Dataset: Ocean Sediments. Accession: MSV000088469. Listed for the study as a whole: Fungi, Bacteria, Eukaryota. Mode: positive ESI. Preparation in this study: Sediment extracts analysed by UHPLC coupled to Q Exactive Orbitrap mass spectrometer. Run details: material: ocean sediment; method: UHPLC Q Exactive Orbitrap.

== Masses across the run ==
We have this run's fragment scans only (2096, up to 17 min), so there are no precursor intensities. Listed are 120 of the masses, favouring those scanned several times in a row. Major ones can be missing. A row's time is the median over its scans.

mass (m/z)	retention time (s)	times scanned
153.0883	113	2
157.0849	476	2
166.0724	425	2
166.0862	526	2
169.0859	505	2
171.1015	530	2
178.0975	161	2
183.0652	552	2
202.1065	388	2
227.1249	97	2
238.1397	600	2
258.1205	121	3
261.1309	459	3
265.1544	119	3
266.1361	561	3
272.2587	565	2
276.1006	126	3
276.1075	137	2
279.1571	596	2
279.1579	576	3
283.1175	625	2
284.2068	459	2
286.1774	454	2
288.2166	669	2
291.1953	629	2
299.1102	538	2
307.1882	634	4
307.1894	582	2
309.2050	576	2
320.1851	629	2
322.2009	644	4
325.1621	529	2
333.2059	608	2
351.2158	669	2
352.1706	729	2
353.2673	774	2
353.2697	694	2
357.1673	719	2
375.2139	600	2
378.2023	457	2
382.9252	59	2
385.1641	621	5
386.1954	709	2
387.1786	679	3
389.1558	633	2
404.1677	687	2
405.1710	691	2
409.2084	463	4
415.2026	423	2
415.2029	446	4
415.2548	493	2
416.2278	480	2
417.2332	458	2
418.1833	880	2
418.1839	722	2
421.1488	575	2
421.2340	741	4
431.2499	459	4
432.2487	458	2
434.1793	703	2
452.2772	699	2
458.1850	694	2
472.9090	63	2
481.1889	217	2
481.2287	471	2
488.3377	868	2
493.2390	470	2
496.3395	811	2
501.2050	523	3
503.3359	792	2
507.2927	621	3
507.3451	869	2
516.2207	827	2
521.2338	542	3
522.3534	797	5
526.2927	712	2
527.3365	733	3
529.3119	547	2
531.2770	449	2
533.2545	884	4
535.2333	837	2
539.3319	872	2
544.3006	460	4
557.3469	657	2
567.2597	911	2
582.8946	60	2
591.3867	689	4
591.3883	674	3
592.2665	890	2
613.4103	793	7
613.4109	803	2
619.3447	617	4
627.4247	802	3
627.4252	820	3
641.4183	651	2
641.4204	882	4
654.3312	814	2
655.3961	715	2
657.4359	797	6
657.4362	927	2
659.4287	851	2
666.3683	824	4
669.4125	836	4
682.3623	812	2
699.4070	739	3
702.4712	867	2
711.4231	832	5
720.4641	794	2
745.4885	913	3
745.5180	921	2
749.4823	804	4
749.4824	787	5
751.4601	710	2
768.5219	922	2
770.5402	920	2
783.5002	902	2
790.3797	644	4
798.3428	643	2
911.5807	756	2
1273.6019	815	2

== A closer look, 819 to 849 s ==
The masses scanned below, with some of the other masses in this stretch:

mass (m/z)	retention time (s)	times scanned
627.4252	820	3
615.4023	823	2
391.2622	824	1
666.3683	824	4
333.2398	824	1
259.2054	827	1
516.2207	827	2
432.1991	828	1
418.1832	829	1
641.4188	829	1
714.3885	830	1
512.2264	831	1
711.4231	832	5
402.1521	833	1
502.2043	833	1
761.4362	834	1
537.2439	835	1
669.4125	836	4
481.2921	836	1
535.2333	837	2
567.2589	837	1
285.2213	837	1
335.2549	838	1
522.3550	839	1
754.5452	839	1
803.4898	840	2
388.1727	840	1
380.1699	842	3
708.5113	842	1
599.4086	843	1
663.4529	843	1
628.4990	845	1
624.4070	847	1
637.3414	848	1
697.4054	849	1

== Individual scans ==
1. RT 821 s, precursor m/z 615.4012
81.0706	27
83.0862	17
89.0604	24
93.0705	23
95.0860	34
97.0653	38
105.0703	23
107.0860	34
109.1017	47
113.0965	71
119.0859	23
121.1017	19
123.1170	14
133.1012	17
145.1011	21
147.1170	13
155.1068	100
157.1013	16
Ion formula probably C40H55O5+.
Annotated peaks:
  157.1013 C12H13+
  155.1068 C9H15O2+
  147.1170 C11H15+
  145.1011 C11H13+
  133.1012 C10H13+
  123.1170 C9H15+
  121.1017 C9H13+
  119.0859 C9H11+
  113.0965 C7H13O+
  109.1017 C8H13+
  107.0860 C8H11+
  105.0703 C8H9+
  97.0653 C6H9O+
  95.0860 C7H11+
  93.0705 C7H9+
  83.0862 C6H11+
  81.0706 C6H9+

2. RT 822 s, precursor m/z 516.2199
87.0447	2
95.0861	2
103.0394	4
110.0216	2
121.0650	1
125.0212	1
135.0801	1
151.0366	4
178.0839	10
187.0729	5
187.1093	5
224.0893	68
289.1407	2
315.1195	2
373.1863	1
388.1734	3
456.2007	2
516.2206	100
Ion formula probably C25H35NNaO9+.
Annotated peaks:
  516.2206 C25H35NNaO9+ (precursor)
  388.1734 C19H27NNaO6+
  224.0893 C9H15NNaO4+
  187.1093 C11H16NaO+
  187.0729 C10H12NaO2+
  178.0839 C8H13NNaO2+
  151.0366 C6H8NaO3+
  103.0394 C4H7O3+

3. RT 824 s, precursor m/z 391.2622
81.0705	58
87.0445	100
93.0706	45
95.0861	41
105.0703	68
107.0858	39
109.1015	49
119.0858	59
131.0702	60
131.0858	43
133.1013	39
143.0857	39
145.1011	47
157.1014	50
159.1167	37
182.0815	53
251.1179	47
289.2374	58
Candidate ion formulas, none certain: C19H39N2O4S+ 0.62. The first would be C19H38N2O4S as [M+H]+. Under C19H39N2O4S+: fragments: 289.2374 C16H33O4+, 182.0815 C9H12NO3+, 159.1167 C12H15+, 157.1014 C12H13+, 145.1011 C11H13+, 143.0857 C11H11+, 133.1013 C10H13+, 131.0858 C10H11+, 131.0702 C6H11O3+, 119.0858 C9H11+, 109.1015 C8H13+, 107.0858 C8H11+, 105.0703 C8H9+, 95.0861 C7H11+, 93.0706 C7H9+, 87.0445 C4H7O2+, 81.0705 C6H9+.

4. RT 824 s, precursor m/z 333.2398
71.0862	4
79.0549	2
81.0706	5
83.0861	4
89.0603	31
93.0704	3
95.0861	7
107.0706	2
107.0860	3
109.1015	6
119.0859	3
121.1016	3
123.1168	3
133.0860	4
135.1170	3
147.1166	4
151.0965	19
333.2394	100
By mass alone: 135.1170 C10H15+, 133.0860 C6H13O3+, 123.1168 C9H15+, 121.1016 C9H13+, 119.0859 C9H11+, 109.1015 C8H13+, 107.0860 C8H11+, 107.0706 C4H11O3+, 95.0861 C7H11+, 93.0704 C7H9+, 89.0603 C4H9O2+, 83.0861 C6H11+, 71.0862 C5H11+.

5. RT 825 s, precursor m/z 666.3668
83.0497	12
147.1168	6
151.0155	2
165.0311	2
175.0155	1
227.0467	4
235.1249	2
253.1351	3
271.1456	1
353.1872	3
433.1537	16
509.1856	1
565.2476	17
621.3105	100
Neutral losses: C2H7N to 621.3105. By mass alone: 147.1168 C11H15+, 83.0497 C5H7O+.

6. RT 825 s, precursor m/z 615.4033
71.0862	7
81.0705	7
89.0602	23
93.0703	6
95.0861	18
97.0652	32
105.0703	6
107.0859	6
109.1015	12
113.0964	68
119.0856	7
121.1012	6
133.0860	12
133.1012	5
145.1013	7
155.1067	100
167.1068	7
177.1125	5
Ion formula probably C40H55O5+.
Annotated peaks:
  167.1068 C10H15O2+
  155.1067 C9H15O2+
  145.1013 C11H13+
  133.1012 C10H13+
  121.1012 C9H13+
  119.0856 C9H11+
  113.0964 C7H13O+
  109.1015 C8H13+
  107.0859 C8H11+
  105.0703 C8H9+
  97.0652 C6H9O+
  95.0861 C7H11+
  93.0703 C7H9+
  81.0705 C6H9+
  71.0862 C5H11+

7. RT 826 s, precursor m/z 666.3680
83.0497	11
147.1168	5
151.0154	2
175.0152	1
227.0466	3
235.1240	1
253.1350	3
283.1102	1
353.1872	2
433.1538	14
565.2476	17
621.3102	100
Neutral losses: C2H7N to 621.3102. By mass alone: 83.0497 C5H7O+.

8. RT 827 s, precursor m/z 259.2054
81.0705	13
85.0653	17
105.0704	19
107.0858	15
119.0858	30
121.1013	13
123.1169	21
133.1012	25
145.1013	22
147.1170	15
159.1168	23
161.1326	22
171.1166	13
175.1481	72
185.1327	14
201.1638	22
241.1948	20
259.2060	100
Composition C18H27O+; not identified further. Class: Prenol lipids.
Annotated peaks:
  259.2060 C18H27O+ (precursor)
  241.1948 C18H25+ loss of H2O
  201.1638 C15H21+ loss of C3H6O
  185.1327 C14H17+ loss of C4H10O
  175.1481 C13H19+ loss of C5H8O
  171.1166 C13H15+ loss of C5H12O
  161.1326 C12H17+ loss of C6H10O
  159.1168 C12H15+
  147.1170 C11H15+
  145.1013 C11H13+
  133.1012 C10H13+
  123.1169 C9H15+
  121.1013 C9H13+
  119.0858 C9H11+
  107.0858 C8H11+
  105.0704 C8H9+
  85.0653 C5H9O+
  81.0705 C6H9+

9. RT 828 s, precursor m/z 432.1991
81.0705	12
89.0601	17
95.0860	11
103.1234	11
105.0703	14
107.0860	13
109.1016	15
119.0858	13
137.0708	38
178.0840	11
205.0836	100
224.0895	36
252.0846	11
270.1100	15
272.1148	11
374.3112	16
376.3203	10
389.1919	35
By mass alone: 137.0708 C7H9N2O+, 119.0858 C9H11+, 109.1016 C8H13+, 107.0860 C8H11+, 105.0703 C8H9+, 103.1234 C5H15N2+, 95.0860 C7H11+, 89.0601 C4H9O2+, 81.0705 C6H9+.

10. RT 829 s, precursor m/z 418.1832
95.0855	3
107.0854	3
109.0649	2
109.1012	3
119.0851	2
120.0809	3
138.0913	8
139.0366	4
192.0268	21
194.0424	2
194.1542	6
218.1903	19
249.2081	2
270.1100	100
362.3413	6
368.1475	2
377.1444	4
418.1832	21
Likely formula C20H29NO7 ([M+Na]+, ion C20H29NNaO7+).
Annotated peaks:
  418.1832 C20H29NNaO7+ (precursor)
  270.1100 C14H17NNaO3+
  218.1903 C15H24N+
  194.1542 C12H20NO+
  192.0268 C7H7NNaO4+
  138.0913 C8H12NO+

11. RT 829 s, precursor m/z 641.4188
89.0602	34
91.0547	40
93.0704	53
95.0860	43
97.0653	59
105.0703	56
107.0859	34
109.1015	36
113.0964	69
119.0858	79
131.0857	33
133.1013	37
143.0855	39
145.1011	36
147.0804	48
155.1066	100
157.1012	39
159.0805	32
Tentatively Crassostreaxanthin A acetate, CC(=O)CC1CC(C)C(C)(CC(=O)C(C)=CC=CC(C)=CC=CC=C(C)C=CC=C(C)C#CC2=C(C)CC(OC(C)=O)CC2(C)C)O1 or a related isomer (C42H56O5, [M+H]+). Class: Prenol lipids.
Annotated peaks:
  159.0805 C11H11O+
  157.1012 C12H13+
  155.1066 C9H15O2+
  147.0804 C10H11O+
  145.1011 C11H13+
  143.0855 C11H11+
  133.1013 C10H13+
  131.0857 C10H11+
  119.0858 C9H11+
  113.0964 C7H13O+
  109.1015 C8H13+
  107.0859 C8H11+
  105.0703 C8H9+
  97.0653 C6H9O+
  95.0860 C7H11+
  93.0704 C7H9+
  91.0547 C7H7+
Chance of each structure:
  Crassostreaxanthin A acetate, CC(=O)CC1CC(C)C(C)(CC(=O)C(C)=CC=CC(C)=CC=CC=C(C)C=CC=C(C)C#CC2=C(C)CC(OC(C)=O)CC2(C)C)O1 as [M+H]+ (40%)
  Fucoxanthin, CC(=O)OC1CC(C)(C)C(=C=CC(C)=CC=CC(C)=CC=CC=C(C)C=CC=C(C)C(=O)CC23OC2(C)CC(O)CC3(C)C)C(C)(O)C1 as [M+H-H2O]+ (16%)
  not listed (44%)

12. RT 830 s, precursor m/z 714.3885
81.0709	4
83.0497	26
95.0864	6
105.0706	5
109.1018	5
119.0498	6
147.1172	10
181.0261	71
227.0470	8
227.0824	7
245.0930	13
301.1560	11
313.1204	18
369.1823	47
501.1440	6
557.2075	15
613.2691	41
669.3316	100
Neutral losses: C2H7N to 669.3316. By mass alone: 147.1172 C11H15+, 109.1018 C8H13+, 83.0497 C5H7O+.

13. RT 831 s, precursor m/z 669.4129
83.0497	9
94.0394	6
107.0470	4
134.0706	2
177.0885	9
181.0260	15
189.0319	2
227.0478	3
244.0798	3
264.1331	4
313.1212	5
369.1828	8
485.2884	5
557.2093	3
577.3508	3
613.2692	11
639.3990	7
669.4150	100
By mass alone: 83.0497 C5H7O+.

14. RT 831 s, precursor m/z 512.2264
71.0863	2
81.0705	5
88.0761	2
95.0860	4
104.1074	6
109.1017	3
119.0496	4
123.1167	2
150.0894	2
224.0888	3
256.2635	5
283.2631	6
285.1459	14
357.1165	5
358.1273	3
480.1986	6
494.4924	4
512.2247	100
Likely formula C26H35NO8 ([M+Na]+, ion C26H35NNaO8+).
Annotated peaks:
  512.2247 C26H35NNaO8+ (precursor)
  358.1273 C17H21NNaO6+
  285.1459 C16H22NaO3+
  150.0894 C7H13NNaO+
  123.1167 C9H15+
  119.0496 C8H7O+
  109.1017 C8H13+
  104.1074 C5H14NO+
  95.0860 C7H11+
  88.0761 C4H10NO+
  81.0705 C6H9+
  71.0863 C5H11+

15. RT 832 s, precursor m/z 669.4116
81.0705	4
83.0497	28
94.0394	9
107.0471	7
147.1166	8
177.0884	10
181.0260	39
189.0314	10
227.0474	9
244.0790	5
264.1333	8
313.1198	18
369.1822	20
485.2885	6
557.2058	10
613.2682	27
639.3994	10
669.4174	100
By mass alone: 83.0497 C5H7O+, 81.0705 C6H9+.

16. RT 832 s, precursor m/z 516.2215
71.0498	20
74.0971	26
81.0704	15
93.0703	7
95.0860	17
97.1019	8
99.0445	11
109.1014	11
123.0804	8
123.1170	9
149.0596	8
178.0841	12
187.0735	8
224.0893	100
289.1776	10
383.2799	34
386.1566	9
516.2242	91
By mass alone: 123.1170 C9H15+, 123.0804 C8H11O+, 109.1014 C8H13+, 99.0445 C5H7O2+, 97.1019 C7H13+, 95.0860 C7H11+, 93.0703 C7H9+, 81.0704 C6H9+, 71.0498 C4H7O+.

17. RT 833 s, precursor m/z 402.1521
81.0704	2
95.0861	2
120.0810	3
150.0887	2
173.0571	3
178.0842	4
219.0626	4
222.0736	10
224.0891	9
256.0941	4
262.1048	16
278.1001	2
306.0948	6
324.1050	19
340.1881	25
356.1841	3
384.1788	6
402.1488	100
Neutral losses: C6H6 to 324.1050, C6H10O4 to 256.0941. By mass alone: 120.0810 C8H10N+, 95.0861 C7H11+, 81.0704 C6H9+.

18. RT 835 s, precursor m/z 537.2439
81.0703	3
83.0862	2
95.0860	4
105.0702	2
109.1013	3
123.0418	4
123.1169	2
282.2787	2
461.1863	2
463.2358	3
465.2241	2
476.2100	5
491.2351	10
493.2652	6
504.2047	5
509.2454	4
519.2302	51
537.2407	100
By mass alone: 109.1013 C8H13+, 95.0860 C7H11+, 81.0703 C6H9+.

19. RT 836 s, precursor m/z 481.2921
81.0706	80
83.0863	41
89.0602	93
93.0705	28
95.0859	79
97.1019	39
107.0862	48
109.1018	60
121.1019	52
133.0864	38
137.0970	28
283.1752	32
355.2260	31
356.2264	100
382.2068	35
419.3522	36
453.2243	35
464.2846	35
Ion formula probably C23H46O8P+. The call may need more than this one scan.
Annotated peaks:
  355.2260 C16H36O6P+
  137.0970 C9H13O+
  133.0864 C6H13O3+
  121.1019 C9H13+
  109.1018 C8H13+
  107.0862 C8H11+
  97.1019 C7H13+
  95.0859 C7H11+
  93.0705 C7H9+
  89.0602 C4H9O2+
  83.0863 C6H11+
  81.0706 C6H9+

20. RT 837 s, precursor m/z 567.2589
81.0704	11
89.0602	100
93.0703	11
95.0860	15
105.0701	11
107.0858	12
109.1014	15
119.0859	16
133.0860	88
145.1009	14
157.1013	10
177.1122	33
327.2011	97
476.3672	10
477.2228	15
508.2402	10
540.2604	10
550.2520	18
Candidate ion formulas, none certain: C32H39O9+ 0.78. The first would be C32H38O9 as [M+H]+. Under C32H39O9+: peaks explained: 157.1013 C12H13+, 145.1009 C11H13+, 119.0859 C9H11+, 109.1014 C8H13+, 107.0858 C8H11+, 105.0701 C8H9+, 95.0860 C7H11+, 93.0703 C7H9+, 81.0704 C6H9+.

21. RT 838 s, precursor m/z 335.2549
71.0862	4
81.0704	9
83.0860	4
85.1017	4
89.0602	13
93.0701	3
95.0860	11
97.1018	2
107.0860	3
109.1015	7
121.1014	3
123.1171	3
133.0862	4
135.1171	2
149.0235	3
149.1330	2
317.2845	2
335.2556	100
By mass alone: 135.1171 C10H15+, 133.0862 C6H13O3+, 123.1171 C9H15+, 121.1014 C9H13+, 109.1015 C8H13+, 107.0860 C8H11+, 97.1018 C7H13+, 95.0860 C7H11+, 93.0701 C7H9+, 89.0602 C4H9O2+, 85.1017 C6H13+, 83.0860 C6H11+, 81.0704 C6H9+, 71.0862 C5H11+.

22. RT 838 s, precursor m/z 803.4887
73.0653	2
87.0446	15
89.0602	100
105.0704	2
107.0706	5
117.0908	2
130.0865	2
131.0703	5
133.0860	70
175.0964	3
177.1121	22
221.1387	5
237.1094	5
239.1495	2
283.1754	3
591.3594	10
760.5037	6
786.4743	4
By mass alone: 133.0860 C6H13O3+, 131.0703 C6H11O3+, 107.0706 C4H11O3+, 89.0602 C4H9O2+, 87.0446 C4H7O2+.

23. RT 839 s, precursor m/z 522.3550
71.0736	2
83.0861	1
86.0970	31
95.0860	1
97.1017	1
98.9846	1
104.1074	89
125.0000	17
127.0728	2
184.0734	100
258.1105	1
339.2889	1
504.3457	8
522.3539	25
Fragments are those of a lysophosphatidylcholine. Mass fits LPC 18:1, C26H52NO7P, as [M+H]+. The chain is known only by its carbons and double bonds.
Annotated peaks:
  522.3539 C26H53NO7P+ (precursor)
  504.3457 C26H51NO6P+ loss of H2O
  184.0734 C5H15NO4P+
  125.0000 C2H6O4P+
  104.1074 C5H14NO+
  86.0970 C5H12N+

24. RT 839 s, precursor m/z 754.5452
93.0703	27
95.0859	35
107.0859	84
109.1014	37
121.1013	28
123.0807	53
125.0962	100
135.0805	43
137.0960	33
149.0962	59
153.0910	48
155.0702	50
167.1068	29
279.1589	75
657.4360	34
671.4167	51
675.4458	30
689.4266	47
Likely formula C42H72O10 ([M+NH4]+, ion C42H76NO10+).
Annotated peaks:
  279.1589 C16H23O4+
  167.1068 C10H15O2+
  155.0702 C8H11O3+
  153.0910 C9H13O2+
  149.0962 C10H13O+
  137.0960 C9H13O+
  135.0805 C9H11O+
  125.0962 C8H13O+
  123.0807 C8H11O+
  121.1013 C9H13+
  109.1014 C8H13+
  107.0859 C8H11+
  95.0859 C7H11+
  93.0703 C7H9+
Chance of each structure for C42H72O10 [M+NH4]+:
  CCC(C(=O)O)C1CCC(C)C(C(C)C(O)C(C)C(=O)C(CC)C2OC3(CCCC4(CCC(C)(C5CCC(O)(CC)C(C)O5)O4)O3)C(C)CC2C)O1 (6%)
  CCC(C=O)C1CCC(C)C(C(C)C(O)C(C)C(=O)C(CC)C2OC3(CCC(O)C4(CCC(C)(C5CCC(O)(CC)C(C)O5)O4)O3)C(C)CC2C)O1 (6%)
  not listed (88%)

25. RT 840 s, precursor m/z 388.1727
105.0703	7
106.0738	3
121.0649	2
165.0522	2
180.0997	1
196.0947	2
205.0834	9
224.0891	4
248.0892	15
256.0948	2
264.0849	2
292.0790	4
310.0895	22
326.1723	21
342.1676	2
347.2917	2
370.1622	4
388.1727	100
Composition C19H27NNaO6+; not identified further.
Annotated peaks:
  388.1727 C19H27NNaO6+ (precursor)
  370.1622 C19H25NNaO5+ loss of H2O
  342.1676 C18H25NNaO4+ loss of CH2O2
  326.1723 C17H26O6+•
  292.0790 C12H15NNaO6+ loss of C7H12
  264.0849 C11H15NNaO5+
  256.0948 C13H15NNaO3+
  248.0892 C11H15NNaO4+
  224.0891 C9H15NNaO4+
  205.0834 C10H14NaO3+
  196.0947 C8H15NNaO3+
  180.0997 C8H15NNaO2+
  165.0522 C7H10NaO3+
  121.0649 C8H9O+
  105.0703 C8H9+

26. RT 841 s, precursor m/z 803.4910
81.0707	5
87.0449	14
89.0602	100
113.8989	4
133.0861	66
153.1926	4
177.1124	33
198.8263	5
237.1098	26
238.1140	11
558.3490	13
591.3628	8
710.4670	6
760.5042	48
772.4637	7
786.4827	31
Likely formula C43H72O12 ([M+Na]+, ion C43H72NaO12+). Another ion of the same compound would help confirm this.
Annotated peaks:
  237.1098 C11H18NaO4+
  87.0449 C4H7O2+
  81.0707 C6H9+

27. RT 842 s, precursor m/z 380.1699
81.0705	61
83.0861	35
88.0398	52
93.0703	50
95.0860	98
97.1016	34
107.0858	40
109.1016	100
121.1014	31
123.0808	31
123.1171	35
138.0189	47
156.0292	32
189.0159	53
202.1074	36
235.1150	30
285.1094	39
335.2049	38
Ion formula probably C19H26NO7+.
Annotated peaks:
  202.1074 C9H16NO4+
  156.0292 C6H6NO4+
  138.0189 C6H4NO3+
  123.1171 C9H15+
  123.0808 C8H11O+
  121.1014 C9H13+
  109.1016 C8H13+
  107.0858 C8H11+
  97.1016 C7H13+
  95.0860 C7H11+
  93.0703 C7H9+
  88.0398 C3H6NO2+
  83.0861 C6H11+
  81.0705 C6H9+

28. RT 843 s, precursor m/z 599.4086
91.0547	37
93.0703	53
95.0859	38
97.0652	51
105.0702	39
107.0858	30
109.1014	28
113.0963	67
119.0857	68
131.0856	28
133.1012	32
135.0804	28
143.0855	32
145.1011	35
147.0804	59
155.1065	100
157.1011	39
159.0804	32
Composition C40H55O4+; not identified further. Class: Prenol lipids. A better scan would help confirm this.
Annotated peaks:
  159.0804 C11H11O+
  157.1011 C12H13+
  155.1065 C9H15O2+
  147.0804 C10H11O+
  145.1011 C11H13+
  143.0855 C11H11+
  135.0804 C9H11O+
  133.1012 C10H13+
  131.0856 C10H11+
  119.0857 C9H11+
  113.0963 C7H13O+
  109.1014 C8H13+
  107.0858 C8H11+
  105.0702 C8H9+
  97.0652 C6H9O+
  95.0859 C7H11+
  93.0703 C7H9+
  91.0547 C7H7+

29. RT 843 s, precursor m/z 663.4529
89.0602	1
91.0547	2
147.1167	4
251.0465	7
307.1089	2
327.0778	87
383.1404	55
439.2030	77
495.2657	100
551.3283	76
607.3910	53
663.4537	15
Neutral losses: C4H8 to 607.3910. Candidate ion formulas, none certain: C42H64O4P+ 0.59; C44H59N2O3+ 0.14. The first would be C42H63O4P as [M+H]+. Under C42H64O4P+: peaks explained: 607.3910 C38H56O4P+, 551.3283 C34H48O4P+, 495.2657 C30H40O4P+, 439.2030 C26H32O4P+, 383.1404 C22H24O4P+, 327.0778 C18H16O4P+, 251.0465 C12H12O4P+, 147.1167 C11H15+.

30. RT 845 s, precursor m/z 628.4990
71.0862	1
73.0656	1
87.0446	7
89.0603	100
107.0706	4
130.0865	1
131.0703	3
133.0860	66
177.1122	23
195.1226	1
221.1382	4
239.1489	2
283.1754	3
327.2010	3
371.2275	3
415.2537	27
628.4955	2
Likely formula C32H66O10 ([M+NH4]+, ion C32H70NO10+). Class: Organooxygen compounds.
Annotated peaks:
  628.4955 C32H70NO10+ (precursor)
  415.2537 C18H39O10+
  221.1382 C10H21O5+
  177.1122 C8H17O4+
  133.0860 C6H13O3+
  89.0603 C4H9O2+
  87.0446 C4H7O2+
Chance of each structure for C32H66O10 [M+NH4]+:
  CCCCCCCCCCCCCCOCCOCCOCCOCCOCCOCCOCCOCCOCCO (50%)
  not listed (50%)

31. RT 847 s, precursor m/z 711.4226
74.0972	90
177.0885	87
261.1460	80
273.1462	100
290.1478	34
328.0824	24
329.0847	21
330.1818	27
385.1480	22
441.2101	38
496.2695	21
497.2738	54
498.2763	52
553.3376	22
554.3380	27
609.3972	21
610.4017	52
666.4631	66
No annotation.

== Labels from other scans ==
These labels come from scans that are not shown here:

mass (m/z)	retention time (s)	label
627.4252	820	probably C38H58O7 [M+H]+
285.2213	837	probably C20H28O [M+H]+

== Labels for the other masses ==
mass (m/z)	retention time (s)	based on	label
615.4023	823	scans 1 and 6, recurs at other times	tentatively C40H55O5+ (perhaps background, or a peak's tail)
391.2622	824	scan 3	not assigned
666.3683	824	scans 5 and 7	not assigned
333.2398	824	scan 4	not assigned
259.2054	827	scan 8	C18H27O+
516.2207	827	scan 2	tentatively C25H35NNaO9+
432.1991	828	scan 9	not assigned
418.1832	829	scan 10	probably C20H29NO7 [M+Na]+
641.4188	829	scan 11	tentatively Crassostreaxanthin A acetate or an isomer, C42H56O5 [M+H]+
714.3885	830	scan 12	not assigned
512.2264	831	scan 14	probably C26H35NO8 [M+Na]+
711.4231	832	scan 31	not assigned
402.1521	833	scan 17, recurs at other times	not assigned (perhaps background, or a peak's tail)
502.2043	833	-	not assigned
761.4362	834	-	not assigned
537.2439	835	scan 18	not assigned
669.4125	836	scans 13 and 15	not assigned
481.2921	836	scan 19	tentatively C23H46O8P+
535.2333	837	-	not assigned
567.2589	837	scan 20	not assigned
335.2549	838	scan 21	not assigned
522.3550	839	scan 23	LPC 18:1, C26H52NO7P [M+H]+
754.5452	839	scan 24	probably C42H72O10 [M+NH4]+
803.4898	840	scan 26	probably C43H72O12 [M+Na]+
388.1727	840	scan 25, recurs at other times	C19H27NNaO6+ (perhaps background, or a peak's tail)
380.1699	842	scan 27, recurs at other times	tentatively C19H26NO7+ (perhaps background, or a peak's tail)
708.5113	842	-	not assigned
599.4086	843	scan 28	probably C40H55O4+
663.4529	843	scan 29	not assigned
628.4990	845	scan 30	probably C32H66O10 [M+NH4]+
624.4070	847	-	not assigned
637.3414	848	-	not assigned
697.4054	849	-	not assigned